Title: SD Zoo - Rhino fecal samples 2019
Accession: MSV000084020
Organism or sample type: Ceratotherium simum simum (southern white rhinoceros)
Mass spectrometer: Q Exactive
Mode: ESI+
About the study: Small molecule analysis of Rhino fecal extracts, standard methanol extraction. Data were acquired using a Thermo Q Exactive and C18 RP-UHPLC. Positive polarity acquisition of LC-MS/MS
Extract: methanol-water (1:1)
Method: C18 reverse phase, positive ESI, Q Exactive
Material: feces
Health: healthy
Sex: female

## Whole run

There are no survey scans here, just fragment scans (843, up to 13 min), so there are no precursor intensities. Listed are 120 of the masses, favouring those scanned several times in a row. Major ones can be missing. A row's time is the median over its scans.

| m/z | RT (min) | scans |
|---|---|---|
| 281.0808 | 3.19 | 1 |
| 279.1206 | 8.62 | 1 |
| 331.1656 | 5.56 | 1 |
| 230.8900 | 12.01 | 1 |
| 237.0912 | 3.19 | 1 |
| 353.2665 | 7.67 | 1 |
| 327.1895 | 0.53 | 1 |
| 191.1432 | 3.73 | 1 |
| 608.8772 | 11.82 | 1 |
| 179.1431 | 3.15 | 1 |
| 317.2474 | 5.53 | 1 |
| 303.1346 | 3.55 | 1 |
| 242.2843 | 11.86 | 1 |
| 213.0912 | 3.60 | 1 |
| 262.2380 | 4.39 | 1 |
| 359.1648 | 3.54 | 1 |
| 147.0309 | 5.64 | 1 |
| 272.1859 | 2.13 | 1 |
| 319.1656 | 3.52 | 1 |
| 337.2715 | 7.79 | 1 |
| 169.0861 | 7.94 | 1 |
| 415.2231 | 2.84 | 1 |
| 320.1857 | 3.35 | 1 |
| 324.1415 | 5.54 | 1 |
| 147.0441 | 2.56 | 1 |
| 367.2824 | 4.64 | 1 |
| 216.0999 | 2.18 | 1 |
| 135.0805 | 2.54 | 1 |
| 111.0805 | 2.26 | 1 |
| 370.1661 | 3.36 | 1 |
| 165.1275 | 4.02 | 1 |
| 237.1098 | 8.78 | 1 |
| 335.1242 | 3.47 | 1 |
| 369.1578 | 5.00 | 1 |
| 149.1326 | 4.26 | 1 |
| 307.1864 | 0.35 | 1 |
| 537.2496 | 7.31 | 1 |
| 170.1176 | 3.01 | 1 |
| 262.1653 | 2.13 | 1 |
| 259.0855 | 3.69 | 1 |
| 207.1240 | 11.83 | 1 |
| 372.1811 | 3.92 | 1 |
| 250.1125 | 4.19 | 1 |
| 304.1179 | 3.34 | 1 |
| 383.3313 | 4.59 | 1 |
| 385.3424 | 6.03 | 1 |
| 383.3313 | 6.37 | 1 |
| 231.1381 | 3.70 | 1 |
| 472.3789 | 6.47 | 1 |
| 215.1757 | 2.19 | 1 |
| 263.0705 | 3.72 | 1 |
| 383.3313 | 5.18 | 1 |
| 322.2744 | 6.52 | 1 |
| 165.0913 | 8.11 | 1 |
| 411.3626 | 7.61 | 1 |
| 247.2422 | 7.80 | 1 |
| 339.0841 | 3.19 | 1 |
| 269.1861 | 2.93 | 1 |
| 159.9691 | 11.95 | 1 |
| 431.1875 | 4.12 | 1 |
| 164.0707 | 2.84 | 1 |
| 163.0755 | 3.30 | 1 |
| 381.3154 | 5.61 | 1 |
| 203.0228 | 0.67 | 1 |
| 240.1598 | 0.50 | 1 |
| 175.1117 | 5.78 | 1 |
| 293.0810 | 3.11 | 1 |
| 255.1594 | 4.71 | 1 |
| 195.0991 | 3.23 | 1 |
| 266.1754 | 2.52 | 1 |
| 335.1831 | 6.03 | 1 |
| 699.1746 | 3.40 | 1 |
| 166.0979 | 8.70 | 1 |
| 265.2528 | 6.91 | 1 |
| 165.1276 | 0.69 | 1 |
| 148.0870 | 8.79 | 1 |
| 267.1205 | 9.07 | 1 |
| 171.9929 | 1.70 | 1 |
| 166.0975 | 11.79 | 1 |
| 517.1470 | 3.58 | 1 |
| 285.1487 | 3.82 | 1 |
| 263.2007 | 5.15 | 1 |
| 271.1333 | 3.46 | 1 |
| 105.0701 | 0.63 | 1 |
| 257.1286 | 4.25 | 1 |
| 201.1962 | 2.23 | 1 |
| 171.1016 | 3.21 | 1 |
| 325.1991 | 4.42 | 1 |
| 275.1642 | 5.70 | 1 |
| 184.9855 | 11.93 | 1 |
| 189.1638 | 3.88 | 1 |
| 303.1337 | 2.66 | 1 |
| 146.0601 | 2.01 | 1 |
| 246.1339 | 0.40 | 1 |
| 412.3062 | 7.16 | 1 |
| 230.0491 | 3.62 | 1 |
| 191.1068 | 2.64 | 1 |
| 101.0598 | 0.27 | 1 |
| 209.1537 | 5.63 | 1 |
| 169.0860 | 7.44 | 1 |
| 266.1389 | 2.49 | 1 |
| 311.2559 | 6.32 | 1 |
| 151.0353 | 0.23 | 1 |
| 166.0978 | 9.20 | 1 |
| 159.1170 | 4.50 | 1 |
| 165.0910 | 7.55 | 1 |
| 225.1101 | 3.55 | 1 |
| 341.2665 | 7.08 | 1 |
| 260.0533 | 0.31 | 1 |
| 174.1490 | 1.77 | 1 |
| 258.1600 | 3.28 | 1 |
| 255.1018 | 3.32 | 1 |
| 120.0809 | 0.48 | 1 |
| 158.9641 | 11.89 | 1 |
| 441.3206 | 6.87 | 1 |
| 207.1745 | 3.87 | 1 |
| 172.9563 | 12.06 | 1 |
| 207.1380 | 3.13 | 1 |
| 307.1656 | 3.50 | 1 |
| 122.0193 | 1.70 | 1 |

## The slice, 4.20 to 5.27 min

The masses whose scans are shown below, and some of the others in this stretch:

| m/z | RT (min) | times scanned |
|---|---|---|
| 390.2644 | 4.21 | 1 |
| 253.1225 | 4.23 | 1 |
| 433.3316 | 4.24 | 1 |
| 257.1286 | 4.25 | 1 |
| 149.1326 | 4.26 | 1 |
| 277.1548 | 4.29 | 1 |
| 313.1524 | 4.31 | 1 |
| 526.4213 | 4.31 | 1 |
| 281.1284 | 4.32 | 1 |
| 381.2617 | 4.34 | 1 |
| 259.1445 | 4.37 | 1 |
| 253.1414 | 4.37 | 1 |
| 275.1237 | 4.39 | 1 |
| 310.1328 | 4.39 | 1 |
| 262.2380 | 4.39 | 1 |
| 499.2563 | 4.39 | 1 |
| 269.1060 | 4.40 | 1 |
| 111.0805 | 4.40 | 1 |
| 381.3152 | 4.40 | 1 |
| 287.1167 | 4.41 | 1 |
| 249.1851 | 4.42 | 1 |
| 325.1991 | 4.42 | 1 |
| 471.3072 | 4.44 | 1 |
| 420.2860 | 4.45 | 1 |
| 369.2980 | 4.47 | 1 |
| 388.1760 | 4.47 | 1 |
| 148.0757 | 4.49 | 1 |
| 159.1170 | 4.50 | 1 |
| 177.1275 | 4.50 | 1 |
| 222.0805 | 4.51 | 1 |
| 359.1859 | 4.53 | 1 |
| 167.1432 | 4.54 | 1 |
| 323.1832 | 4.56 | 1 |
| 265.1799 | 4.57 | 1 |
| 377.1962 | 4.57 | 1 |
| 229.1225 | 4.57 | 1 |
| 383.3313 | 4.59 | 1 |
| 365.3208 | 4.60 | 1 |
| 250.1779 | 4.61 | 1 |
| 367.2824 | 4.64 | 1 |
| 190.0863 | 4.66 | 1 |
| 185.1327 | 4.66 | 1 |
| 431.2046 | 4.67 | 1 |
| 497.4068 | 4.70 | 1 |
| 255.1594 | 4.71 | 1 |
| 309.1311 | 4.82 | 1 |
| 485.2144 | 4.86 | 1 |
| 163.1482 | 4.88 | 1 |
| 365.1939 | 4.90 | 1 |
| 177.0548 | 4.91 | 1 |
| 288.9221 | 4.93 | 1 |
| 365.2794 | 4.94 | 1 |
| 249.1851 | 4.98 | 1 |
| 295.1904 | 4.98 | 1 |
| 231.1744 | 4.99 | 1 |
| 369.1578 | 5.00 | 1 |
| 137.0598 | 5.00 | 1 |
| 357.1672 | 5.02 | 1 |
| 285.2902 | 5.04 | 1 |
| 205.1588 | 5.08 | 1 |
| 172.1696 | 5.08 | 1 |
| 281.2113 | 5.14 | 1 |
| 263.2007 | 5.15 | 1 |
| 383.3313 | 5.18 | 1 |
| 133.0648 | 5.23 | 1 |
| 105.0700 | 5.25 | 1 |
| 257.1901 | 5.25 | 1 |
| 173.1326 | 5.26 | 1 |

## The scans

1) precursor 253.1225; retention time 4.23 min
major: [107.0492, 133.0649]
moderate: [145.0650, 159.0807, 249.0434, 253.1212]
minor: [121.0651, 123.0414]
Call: The ion is C17H17O2+.
Peak formulas, by exact mass:
  253.1212 precursor
  159.0807 C11H11O+
  145.0650 C10H9O+
  133.0649 C9H9O+
  121.0651 C8H9O+
  107.0492 C7H7O+

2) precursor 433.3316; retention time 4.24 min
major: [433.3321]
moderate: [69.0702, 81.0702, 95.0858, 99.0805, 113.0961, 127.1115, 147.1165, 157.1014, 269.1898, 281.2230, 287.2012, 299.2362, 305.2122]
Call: Best ion formula, uncertain: C27H45O4+.
Peak formulas, by exact mass:
  433.3321 precursor
  305.2122 C19H29O3+
  287.2012 C19H27O2+
  157.1014 C12H13+
  147.1165 C11H15+
  127.1115 C8H15O+
  113.0961 C7H13O+
  99.0805 C6H11O+
  95.0858 C7H11+
  81.0702 C6H9+
  69.0702 C5H9+
Ranked candidates for C27H44O4 [M+H]+:
  0.13 CCOC1(OC2C=C3CCC4C(CCC5(C)C(O)CCC45)C3(CO)CC2)CCCCC1
  0.09 6-dehydro-28-norteasterone, CC(C)CC(O)C(O)C(C)C1CCC2C3CC(=O)C4CC(=O)CCC4(C)C3CCC12C
  0.78 not listed

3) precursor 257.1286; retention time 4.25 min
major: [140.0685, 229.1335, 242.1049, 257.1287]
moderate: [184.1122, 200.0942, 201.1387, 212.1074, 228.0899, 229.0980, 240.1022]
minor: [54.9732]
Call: The ion is C15H17N2O2+.
Peak formulas, by exact mass:
  257.1287 precursor
  242.1049 C14H14N2O2+•
  240.1022 C15H14NO2+
  229.1335 C14H17N2O+
  229.0980 C13H13N2O2+
  228.0899 C13H12N2O2+•
  212.1074 C14H14NO+
  201.1387 C13H17N2+
  200.0942 C12H12N2O+•
  184.1122 C13H14N+

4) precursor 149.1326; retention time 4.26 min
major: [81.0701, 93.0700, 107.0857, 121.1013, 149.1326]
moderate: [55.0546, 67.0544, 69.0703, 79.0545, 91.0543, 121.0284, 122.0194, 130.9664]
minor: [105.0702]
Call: The ion is C11H17+.
Peak formulas, by exact mass:
  149.1326 precursor
  121.1013 C9H13+
  107.0857 C8H11+
  105.0702 C8H9+
  93.0700 C7H9+
  91.0543 C7H7+
  81.0701 C6H9+
  79.0545 C6H7+
  69.0703 C5H9+
  67.0544 C5H7+
  55.0546 C4H7+

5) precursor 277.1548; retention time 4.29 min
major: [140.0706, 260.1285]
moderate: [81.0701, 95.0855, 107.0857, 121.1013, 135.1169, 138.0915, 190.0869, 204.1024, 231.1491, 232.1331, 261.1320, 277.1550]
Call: The ion is C15H21N2O3+.
Peak formulas, by exact mass:
  277.1550 precursor
  260.1285 C15H18NO3+
  232.1331 C14H18NO2+
  231.1491 C14H19N2O+
  204.1024 C12H14NO2+
  190.0869 C11H12NO2+
  140.0706 C7H10NO2+
  138.0915 C8H12NO+
  135.1169 C10H15+
  121.1013 C9H13+
  107.0857 C8H11+
  95.0855 C7H11+
  81.0701 C6H9+

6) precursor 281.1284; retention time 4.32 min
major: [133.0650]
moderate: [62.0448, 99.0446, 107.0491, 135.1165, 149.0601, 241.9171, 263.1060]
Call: Small ions: 107.0491 C7H7O+, 99.0446 C5H7O2+. Formula: undetermined. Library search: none.

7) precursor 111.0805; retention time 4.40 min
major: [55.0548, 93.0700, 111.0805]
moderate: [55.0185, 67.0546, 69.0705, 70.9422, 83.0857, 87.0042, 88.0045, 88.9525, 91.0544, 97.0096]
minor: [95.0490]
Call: The ion is C7H11O+.
Peak formulas, by exact mass:
  111.0805 precursor
  95.0490 C6H7O+
  93.0700 C7H9+
  83.0857 C6H11+
  69.0705 C5H9+
  67.0546 C5H7+
  55.0548 C4H7+
  55.0185 C3H3O+

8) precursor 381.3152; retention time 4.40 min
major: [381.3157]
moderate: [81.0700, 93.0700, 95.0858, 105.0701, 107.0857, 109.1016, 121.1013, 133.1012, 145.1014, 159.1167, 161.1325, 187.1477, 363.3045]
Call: The ion is C27H41O+. Class: Steroids and steroid derivatives.
Peak formulas, by exact mass:
  381.3157 precursor
  363.3045 C27H39+
  187.1477 C14H19+
  161.1325 C12H17+
  159.1167 C12H15+
  145.1014 C11H13+
  133.1012 C10H13+
  121.1013 C9H13+
  109.1016 C8H13+
  107.0857 C8H11+
  105.0701 C8H9+
  95.0858 C7H11+
  93.0700 C7H9+
  81.0700 C6H9+

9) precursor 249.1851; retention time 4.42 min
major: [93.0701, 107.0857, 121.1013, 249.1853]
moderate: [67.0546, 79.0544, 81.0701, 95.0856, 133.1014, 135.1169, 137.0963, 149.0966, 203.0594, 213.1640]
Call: The ion is C16H25O2+.
Peak formulas, by exact mass:
  249.1853 precursor
  213.1640 C16H21+
  149.0966 C10H13O+
  137.0963 C9H13O+
  135.1169 C10H15+
  133.1014 C10H13+
  121.1013 C9H13+
  107.0857 C8H11+
  95.0856 C7H11+
  93.0701 C7H9+
  81.0701 C6H9+
  79.0544 C6H7+
  67.0546 C5H7+

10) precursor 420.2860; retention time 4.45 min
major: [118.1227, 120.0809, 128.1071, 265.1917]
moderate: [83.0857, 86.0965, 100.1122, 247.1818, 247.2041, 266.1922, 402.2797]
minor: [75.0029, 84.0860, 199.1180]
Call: C23H38N3O4+; most likely C23H37N3O4 as [M+H]+. No structure assigned.
Peak formulas, by exact mass:
  265.1917 C15H25N2O2+
  247.1818 C15H23N2O+
  128.1071 C7H14NO+
  120.0809 C8H10N+
  118.1227 C6H16NO+
  100.1122 C6H14N+
  86.0965 C5H12N+
  83.0857 C6H11+

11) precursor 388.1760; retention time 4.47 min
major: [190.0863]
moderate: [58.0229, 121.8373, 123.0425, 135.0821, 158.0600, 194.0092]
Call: Best ion formula, uncertain: C21H26NO6+.
Peak formulas, by exact mass:
  190.0863 C11H12NO2+
  158.0600 C10H8NO+

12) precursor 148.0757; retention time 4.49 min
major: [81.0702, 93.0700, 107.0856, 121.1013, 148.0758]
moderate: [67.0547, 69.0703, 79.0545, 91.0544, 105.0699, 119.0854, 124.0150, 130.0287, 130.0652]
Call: The ion is C9H10NO+.
Peak formulas, by exact mass:
  148.0758 precursor
  130.0652 C9H8N+
  105.0699 C8H9+
  93.0700 C7H9+
  91.0544 C7H7+
  81.0702 C6H9+
  79.0545 C6H7+
  67.0547 C5H7+

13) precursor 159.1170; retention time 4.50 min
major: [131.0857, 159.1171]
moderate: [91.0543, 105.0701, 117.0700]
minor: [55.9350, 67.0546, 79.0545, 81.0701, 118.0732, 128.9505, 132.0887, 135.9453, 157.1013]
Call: The ion is C12H15+.
Peak formulas, by exact mass:
  159.1171 precursor
  131.0857 C10H11+
  117.0700 C9H9+
  105.0701 C8H9+
  91.0543 C7H7+
  81.0701 C6H9+
  79.0545 C6H7+
  67.0546 C5H7+

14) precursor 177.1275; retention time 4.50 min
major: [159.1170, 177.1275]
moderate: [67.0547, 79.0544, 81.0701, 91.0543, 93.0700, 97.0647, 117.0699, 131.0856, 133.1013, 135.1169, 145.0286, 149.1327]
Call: The ion is C12H17O+.
Peak formulas, by exact mass:
  177.1275 precursor
  159.1170 C12H15+
  149.1327 C11H17+
  135.1169 C10H15+
  133.1013 C10H13+
  131.0856 C10H11+
  117.0699 C9H9+
  97.0647 C6H9O+
  93.0700 C7H9+
  91.0543 C7H7+
  81.0701 C6H9+
  79.0544 C6H7+
  67.0547 C5H7+

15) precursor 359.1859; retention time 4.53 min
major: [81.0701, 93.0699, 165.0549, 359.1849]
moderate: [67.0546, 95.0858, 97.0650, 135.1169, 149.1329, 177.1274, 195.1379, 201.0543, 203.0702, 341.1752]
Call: The ion is C21H27O5+.
Peak formulas, by exact mass:
  359.1849 precursor
  341.1752 C21H25O4+
  203.0702 C12H11O3+
  201.0543 C12H9O3+
  195.1379 C12H19O2+
  177.1274 C12H17O+
  165.0549 C9H9O3+
  149.1329 C11H17+
  135.1169 C10H15+
  97.0650 C6H9O+
  95.0858 C7H11+
  93.0699 C7H9+
  81.0701 C6H9+
  67.0546 C5H7+

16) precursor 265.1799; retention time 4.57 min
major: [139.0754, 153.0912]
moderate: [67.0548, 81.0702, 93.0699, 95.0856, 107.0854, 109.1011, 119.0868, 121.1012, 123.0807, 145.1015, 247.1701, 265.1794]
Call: The ion is C16H25O3+.
Peak formulas, by exact mass:
  265.1794 precursor
  247.1701 C16H23O2+
  153.0912 C9H13O2+
  145.1015 C11H13+
  139.0754 C8H11O2+
  123.0807 C8H11O+
  121.1012 C9H13+
  109.1011 C8H13+
  107.0854 C8H11+
  95.0856 C7H11+
  93.0699 C7H9+
  81.0702 C6H9+
  67.0548 C5H7+

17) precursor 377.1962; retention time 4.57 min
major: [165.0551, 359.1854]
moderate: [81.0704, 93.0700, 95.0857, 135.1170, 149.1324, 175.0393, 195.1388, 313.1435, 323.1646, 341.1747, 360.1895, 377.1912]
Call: C21H29O6+; most likely C21H28O6 as [M+H]+. No structure assigned.
Peak formulas, by exact mass:
  359.1854 C21H27O5+
  341.1747 C21H25O4+
  323.1646 C21H23O3+
  313.1435 C19H21O4+
  195.1388 C12H19O2+
  175.0393 C10H7O3+
  165.0551 C9H9O3+
  149.1324 C11H17+
  135.1170 C10H15+
  95.0857 C7H11+
  93.0700 C7H9+
  81.0704 C6H9+

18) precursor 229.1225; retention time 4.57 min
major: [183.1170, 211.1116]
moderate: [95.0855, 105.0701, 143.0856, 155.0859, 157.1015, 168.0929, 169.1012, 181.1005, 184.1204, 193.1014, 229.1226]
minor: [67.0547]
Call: The ion is C15H17O2+.
Peak formulas, by exact mass:
  229.1226 precursor
  211.1116 C15H15O+
  193.1014 C15H13+
  183.1170 C14H15+
  181.1005 C14H13+
  169.1012 C13H13+
  168.0929 C13H12+•
  157.1015 C12H13+
  155.0859 C12H11+
  143.0856 C11H11+
  105.0701 C8H9+
  95.0855 C7H11+
  67.0547 C5H7+

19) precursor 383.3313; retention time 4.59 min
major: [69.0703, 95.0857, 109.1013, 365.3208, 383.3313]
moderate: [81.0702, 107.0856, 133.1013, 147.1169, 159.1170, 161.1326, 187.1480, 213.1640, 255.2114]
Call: The ion is C27H43O+. Class: Steroids and steroid derivatives.
Peak formulas, by exact mass:
  383.3313 precursor
  365.3208 C27H41+
  255.2114 C19H27+
  213.1640 C16H21+
  187.1480 C14H19+
  161.1326 C12H17+
  159.1170 C12H15+
  147.1169 C11H15+
  133.1013 C10H13+
  109.1013 C8H13+
  107.0856 C8H11+
  95.0857 C7H11+
  81.0702 C6H9+
  69.0703 C5H9+
Ranked candidates:
  0.06 CC(C)=CCCC(C)C1CCC2C3C(O)CC4CC(O)CCC4(C)C3CC(O)C12C as [M+H-2H2O]+
  0.04 7-dehydrodesmosterol, CC(C)=CCCC(C)C1CCC2C3=CC=C4CC(O)CCC4(C)C3CCC21C as [M+H]+
  0.90 not listed

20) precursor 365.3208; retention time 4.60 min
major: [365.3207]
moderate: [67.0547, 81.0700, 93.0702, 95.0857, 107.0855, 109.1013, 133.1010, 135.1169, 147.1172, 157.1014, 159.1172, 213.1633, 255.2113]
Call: The ion is C27H41+. Class: Steroids and steroid derivatives.
Peak formulas, by exact mass:
  365.3207 precursor
  255.2113 C19H27+
  213.1633 C16H21+
  159.1172 C12H15+
  157.1014 C12H13+
  147.1172 C11H15+
  135.1169 C10H15+
  133.1010 C10H13+
  109.1013 C8H13+
  107.0855 C8H11+
  95.0857 C7H11+
  93.0702 C7H9+
  81.0700 C6H9+
  67.0547 C5H7+

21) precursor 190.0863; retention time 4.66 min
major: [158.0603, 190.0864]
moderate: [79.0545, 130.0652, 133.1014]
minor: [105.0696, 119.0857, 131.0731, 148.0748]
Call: C11H12NO2+; most likely C11H11NO2 as [M+H]+. No structure assigned.
Peak formulas, by exact mass:
  190.0864 precursor
  158.0603 C10H8NO+
  130.0652 C9H8N+
  119.0857 C9H11+
  105.0696 C8H9+
  79.0545 C6H7+

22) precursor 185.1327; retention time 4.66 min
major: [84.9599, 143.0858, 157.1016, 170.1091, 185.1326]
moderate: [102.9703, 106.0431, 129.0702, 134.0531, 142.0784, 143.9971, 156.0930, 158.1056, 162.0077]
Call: The ion is C14H17+.
Peak formulas, by exact mass:
  185.1326 precursor
  170.1091 C13H14+•
  157.1016 C12H13+
  156.0930 C12H12+•
  143.0858 C11H11+
  142.0784 C11H10+•
  129.0702 C10H9+

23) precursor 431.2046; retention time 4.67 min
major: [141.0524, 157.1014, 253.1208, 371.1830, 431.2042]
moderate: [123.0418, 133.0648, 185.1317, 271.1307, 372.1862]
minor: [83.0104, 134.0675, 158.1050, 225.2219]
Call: C22H32NaO7+; most likely C22H32O7 as [M+Na]+. No structure assigned. Class: Prenol lipids.
Peak formulas, by exact mass:
  431.2042 precursor
  371.1830 C20H28NaO5+
  271.1307 C15H20NaO3+
  253.1208 C15H18NaO2+
  157.1014 C12H13+
  141.0524 C5H10NaO3+
  133.0648 C9H9O+
  123.0418 C5H8NaO2+
  83.0104 C2H4NaO2+

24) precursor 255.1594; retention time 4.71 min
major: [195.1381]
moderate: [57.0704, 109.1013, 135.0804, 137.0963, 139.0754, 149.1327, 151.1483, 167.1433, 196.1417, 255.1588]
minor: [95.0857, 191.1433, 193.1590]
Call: C14H23O4+; most likely C14H22O4 as [M+H]+. No structure assigned.
Peak formulas, by exact mass:
  255.1588 precursor
  195.1381 C12H19O2+
  193.1590 C13H21O+
  167.1433 C11H19O+
  151.1483 C11H19+
  149.1327 C11H17+
  139.0754 C8H11O2+
  137.0963 C9H13O+
  135.0804 C9H11O+
  109.1013 C8H13+
  95.0857 C7H11+
  57.0704 C4H9+

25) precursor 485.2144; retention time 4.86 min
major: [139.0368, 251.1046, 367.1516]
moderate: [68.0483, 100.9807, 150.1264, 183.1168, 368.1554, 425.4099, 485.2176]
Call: Best ion formula, uncertain: C25H34NaO8+.
Peak formulas, by exact mass:
  485.2176 precursor
  367.1516 C20H24NaO5+
  251.1046 C15H16NaO2+
  183.1168 C14H15+
  139.0368 C5H8NaO3+

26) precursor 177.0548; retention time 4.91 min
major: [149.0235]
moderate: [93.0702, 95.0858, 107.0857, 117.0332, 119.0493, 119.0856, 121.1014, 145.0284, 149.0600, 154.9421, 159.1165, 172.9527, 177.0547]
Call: The ion is C10H9O3+.
Peak formulas, by exact mass:
  177.0547 precursor
  149.0600 C9H9O2+
  149.0235 C8H5O3+
  145.0284 C9H5O2+
  119.0493 C8H7O+
  117.0332 C8H5O+
  93.0702 C7H9+
Ranked candidates for C10H10O4 [M+H-H2O]+:
  0.18 Monoethyl phthalate, CCOC(=O)c1ccccc1C(=O)O
  0.82 not listed

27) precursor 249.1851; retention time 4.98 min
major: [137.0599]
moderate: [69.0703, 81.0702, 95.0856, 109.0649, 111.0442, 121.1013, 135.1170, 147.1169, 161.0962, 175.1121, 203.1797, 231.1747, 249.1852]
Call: The ion is C16H25O2+.
Peak formulas, by exact mass:
  249.1852 precursor
  231.1747 C16H23O+
  203.1797 C15H23+
  175.1121 C12H15O+
  161.0962 C11H13O+
  147.1169 C11H15+
  137.0599 C8H9O2+
  135.1170 C10H15+
  121.1013 C9H13+
  111.0442 C6H7O2+
  109.0649 C7H9O+
  95.0856 C7H11+
  81.0702 C6H9+
  69.0703 C5H9+

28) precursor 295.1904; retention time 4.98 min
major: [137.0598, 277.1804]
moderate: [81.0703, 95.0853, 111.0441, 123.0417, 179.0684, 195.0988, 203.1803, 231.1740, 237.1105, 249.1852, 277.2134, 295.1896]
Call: The ion is C17H27O4+.
Peak formulas, by exact mass:
  295.1896 precursor
  277.1804 C17H25O3+
  249.1852 C16H25O2+
  231.1740 C16H23O+
  203.1803 C15H23+
  137.0598 C8H9O2+
  111.0441 C6H7O2+
  95.0853 C7H11+
  81.0703 C6H9+

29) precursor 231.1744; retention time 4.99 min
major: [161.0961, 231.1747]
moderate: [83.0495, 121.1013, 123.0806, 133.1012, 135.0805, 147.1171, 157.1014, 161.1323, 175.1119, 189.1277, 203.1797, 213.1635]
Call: The ion is C16H23O+.
Peak formulas, by exact mass:
  231.1747 precursor
  213.1635 C16H21+
  203.1797 C15H23+
  189.1277 C13H17O+
  175.1119 C12H15O+
  161.1323 C12H17+
  161.0961 C11H13O+
  157.1014 C12H13+
  147.1171 C11H15+
  135.0805 C9H11O+
  133.1012 C10H13+
  123.0806 C8H11O+
  121.1013 C9H13+
  83.0495 C5H7O+

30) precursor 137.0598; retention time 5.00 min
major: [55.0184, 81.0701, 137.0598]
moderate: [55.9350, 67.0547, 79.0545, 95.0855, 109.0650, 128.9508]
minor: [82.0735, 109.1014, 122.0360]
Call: The ion is C8H9O2+.
Peak formulas, by exact mass:
  137.0598 precursor
  109.0650 C7H9O+
  81.0701 C6H9+
  79.0545 C6H7+
  67.0547 C5H7+
  55.0184 C3H3O+

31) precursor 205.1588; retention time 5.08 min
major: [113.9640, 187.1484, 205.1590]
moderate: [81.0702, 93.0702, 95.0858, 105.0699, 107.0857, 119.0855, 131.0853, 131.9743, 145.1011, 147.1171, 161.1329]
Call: The ion is C14H21O+.
Peak formulas, by exact mass:
  205.1590 precursor
  187.1484 C14H19+
  161.1329 C12H17+
  147.1171 C11H15+
  145.1011 C11H13+
  131.0853 C10H11+
  119.0855 C9H11+
  107.0857 C8H11+
  105.0699 C8H9+
  95.0858 C7H11+
  93.0702 C7H9+
  81.0702 C6H9+

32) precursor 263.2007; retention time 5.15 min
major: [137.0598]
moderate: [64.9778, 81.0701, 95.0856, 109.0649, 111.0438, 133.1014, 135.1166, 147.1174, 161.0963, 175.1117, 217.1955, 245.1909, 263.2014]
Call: The ion is C17H27O2+.
Peak formulas, by exact mass:
  263.2014 precursor
  245.1909 C17H25O+
  217.1955 C16H25+
  175.1117 C12H15O+
  161.0963 C11H13O+
  147.1174 C11H15+
  137.0598 C8H9O2+
  135.1166 C10H15+
  133.1014 C10H13+
  111.0438 C6H7O2+
  109.0649 C7H9O+
  95.0856 C7H11+
  81.0701 C6H9+

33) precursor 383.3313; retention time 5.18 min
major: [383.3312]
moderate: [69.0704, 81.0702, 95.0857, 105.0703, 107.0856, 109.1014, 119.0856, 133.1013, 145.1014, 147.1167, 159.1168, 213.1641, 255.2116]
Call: The ion is C27H43O+. Class: Steroids and steroid derivatives.
Peak formulas, by exact mass:
  383.3312 precursor
  255.2116 C19H27+
  213.1641 C16H21+
  159.1168 C12H15+
  147.1167 C11H15+
  145.1014 C11H13+
  133.1013 C10H13+
  119.0856 C9H11+
  109.1014 C8H13+
  107.0856 C8H11+
  105.0703 C8H9+
  95.0857 C7H11+
  81.0702 C6H9+
  69.0704 C5H9+

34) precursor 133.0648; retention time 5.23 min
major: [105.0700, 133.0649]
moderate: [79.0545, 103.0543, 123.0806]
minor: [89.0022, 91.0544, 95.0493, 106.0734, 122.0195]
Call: The ion is C9H9O+. Class: Benzene and substituted derivatives.
Peak formulas, by exact mass:
  133.0649 precursor
  105.0700 C8H9+
  103.0543 C8H7+
  91.0544 C7H7+
  79.0545 C6H7+

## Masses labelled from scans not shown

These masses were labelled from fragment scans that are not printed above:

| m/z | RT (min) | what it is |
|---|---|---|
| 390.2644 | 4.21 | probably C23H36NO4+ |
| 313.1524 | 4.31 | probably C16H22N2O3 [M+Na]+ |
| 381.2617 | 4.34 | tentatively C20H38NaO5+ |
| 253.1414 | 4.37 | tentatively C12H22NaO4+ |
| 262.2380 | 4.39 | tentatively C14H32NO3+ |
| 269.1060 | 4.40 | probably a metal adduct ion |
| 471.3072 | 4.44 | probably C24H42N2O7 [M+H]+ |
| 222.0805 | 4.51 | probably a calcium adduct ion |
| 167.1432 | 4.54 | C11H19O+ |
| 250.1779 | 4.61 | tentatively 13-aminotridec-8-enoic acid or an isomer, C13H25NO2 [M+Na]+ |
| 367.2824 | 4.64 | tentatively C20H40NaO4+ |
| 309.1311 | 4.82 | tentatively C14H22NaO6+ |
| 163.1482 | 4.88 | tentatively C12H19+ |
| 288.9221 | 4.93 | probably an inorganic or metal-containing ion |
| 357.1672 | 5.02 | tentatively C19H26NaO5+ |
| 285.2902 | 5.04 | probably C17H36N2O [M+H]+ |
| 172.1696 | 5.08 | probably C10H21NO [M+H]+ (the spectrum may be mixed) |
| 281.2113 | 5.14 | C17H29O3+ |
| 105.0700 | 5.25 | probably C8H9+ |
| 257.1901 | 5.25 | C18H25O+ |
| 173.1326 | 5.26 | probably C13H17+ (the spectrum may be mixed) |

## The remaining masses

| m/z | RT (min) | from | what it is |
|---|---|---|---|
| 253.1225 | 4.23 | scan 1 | C17H17O2+ |
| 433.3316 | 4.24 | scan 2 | tentatively C27H45O4+ |
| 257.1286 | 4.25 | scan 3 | C15H17N2O2+ |
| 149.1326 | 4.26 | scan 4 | C11H17+ |
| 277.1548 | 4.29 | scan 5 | C15H21N2O3+ |
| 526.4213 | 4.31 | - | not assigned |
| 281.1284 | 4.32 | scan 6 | not assigned |
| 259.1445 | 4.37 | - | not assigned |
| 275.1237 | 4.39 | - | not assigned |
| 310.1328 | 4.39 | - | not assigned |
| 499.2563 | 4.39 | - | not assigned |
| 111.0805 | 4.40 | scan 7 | C7H11O+ |
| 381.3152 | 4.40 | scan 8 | C27H41O+ |
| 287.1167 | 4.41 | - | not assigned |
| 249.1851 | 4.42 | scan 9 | C16H25O2+ |
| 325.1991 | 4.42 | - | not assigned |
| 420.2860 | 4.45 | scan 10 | probably C23H37N3O4 [M+H]+ |
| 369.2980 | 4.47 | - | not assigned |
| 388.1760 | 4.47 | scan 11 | tentatively C21H26NO6+ |
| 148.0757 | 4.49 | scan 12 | C9H10NO+ |
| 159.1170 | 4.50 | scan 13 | C12H15+ |
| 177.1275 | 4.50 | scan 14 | C12H17O+ |
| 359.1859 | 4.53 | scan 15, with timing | probably [M+H-H2O]+ of the molecule that gives 377.1962 (C21H28O6) |
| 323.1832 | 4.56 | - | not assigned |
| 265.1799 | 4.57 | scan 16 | C16H25O3+ |
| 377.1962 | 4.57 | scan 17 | probably C21H28O6 [M+H]+ |
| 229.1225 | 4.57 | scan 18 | C15H17O2+ |
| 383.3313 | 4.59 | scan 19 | C27H43O+ |
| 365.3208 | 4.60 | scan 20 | C27H41+ |
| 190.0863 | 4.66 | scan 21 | probably C11H11NO2 [M+H]+ |
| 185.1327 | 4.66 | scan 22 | C14H17+ |
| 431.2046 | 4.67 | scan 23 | probably C22H32O7 [M+Na]+ |
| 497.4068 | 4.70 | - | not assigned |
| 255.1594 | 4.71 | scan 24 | probably C14H22O4 [M+H]+ |
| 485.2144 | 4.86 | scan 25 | tentatively C25H34NaO8+ |
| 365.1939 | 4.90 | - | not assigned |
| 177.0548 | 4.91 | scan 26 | C10H9O3+ |
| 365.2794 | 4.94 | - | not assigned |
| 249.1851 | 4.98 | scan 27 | C16H25O2+ |
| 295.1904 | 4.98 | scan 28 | C17H27O4+ |
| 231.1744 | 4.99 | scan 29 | C16H23O+ |
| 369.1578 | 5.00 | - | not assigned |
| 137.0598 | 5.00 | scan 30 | C8H9O2+ |
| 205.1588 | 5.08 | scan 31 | C14H21O+ |
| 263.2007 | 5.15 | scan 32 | C17H27O2+ |
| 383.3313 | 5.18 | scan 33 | C27H43O+ |
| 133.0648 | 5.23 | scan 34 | C9H9O+ |

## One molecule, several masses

- At 4.57 min, 2 masses probably come from one molecule, C21H28O6: 377.1962 [M+H]+ and 359.1859 [M+H-H2O]+.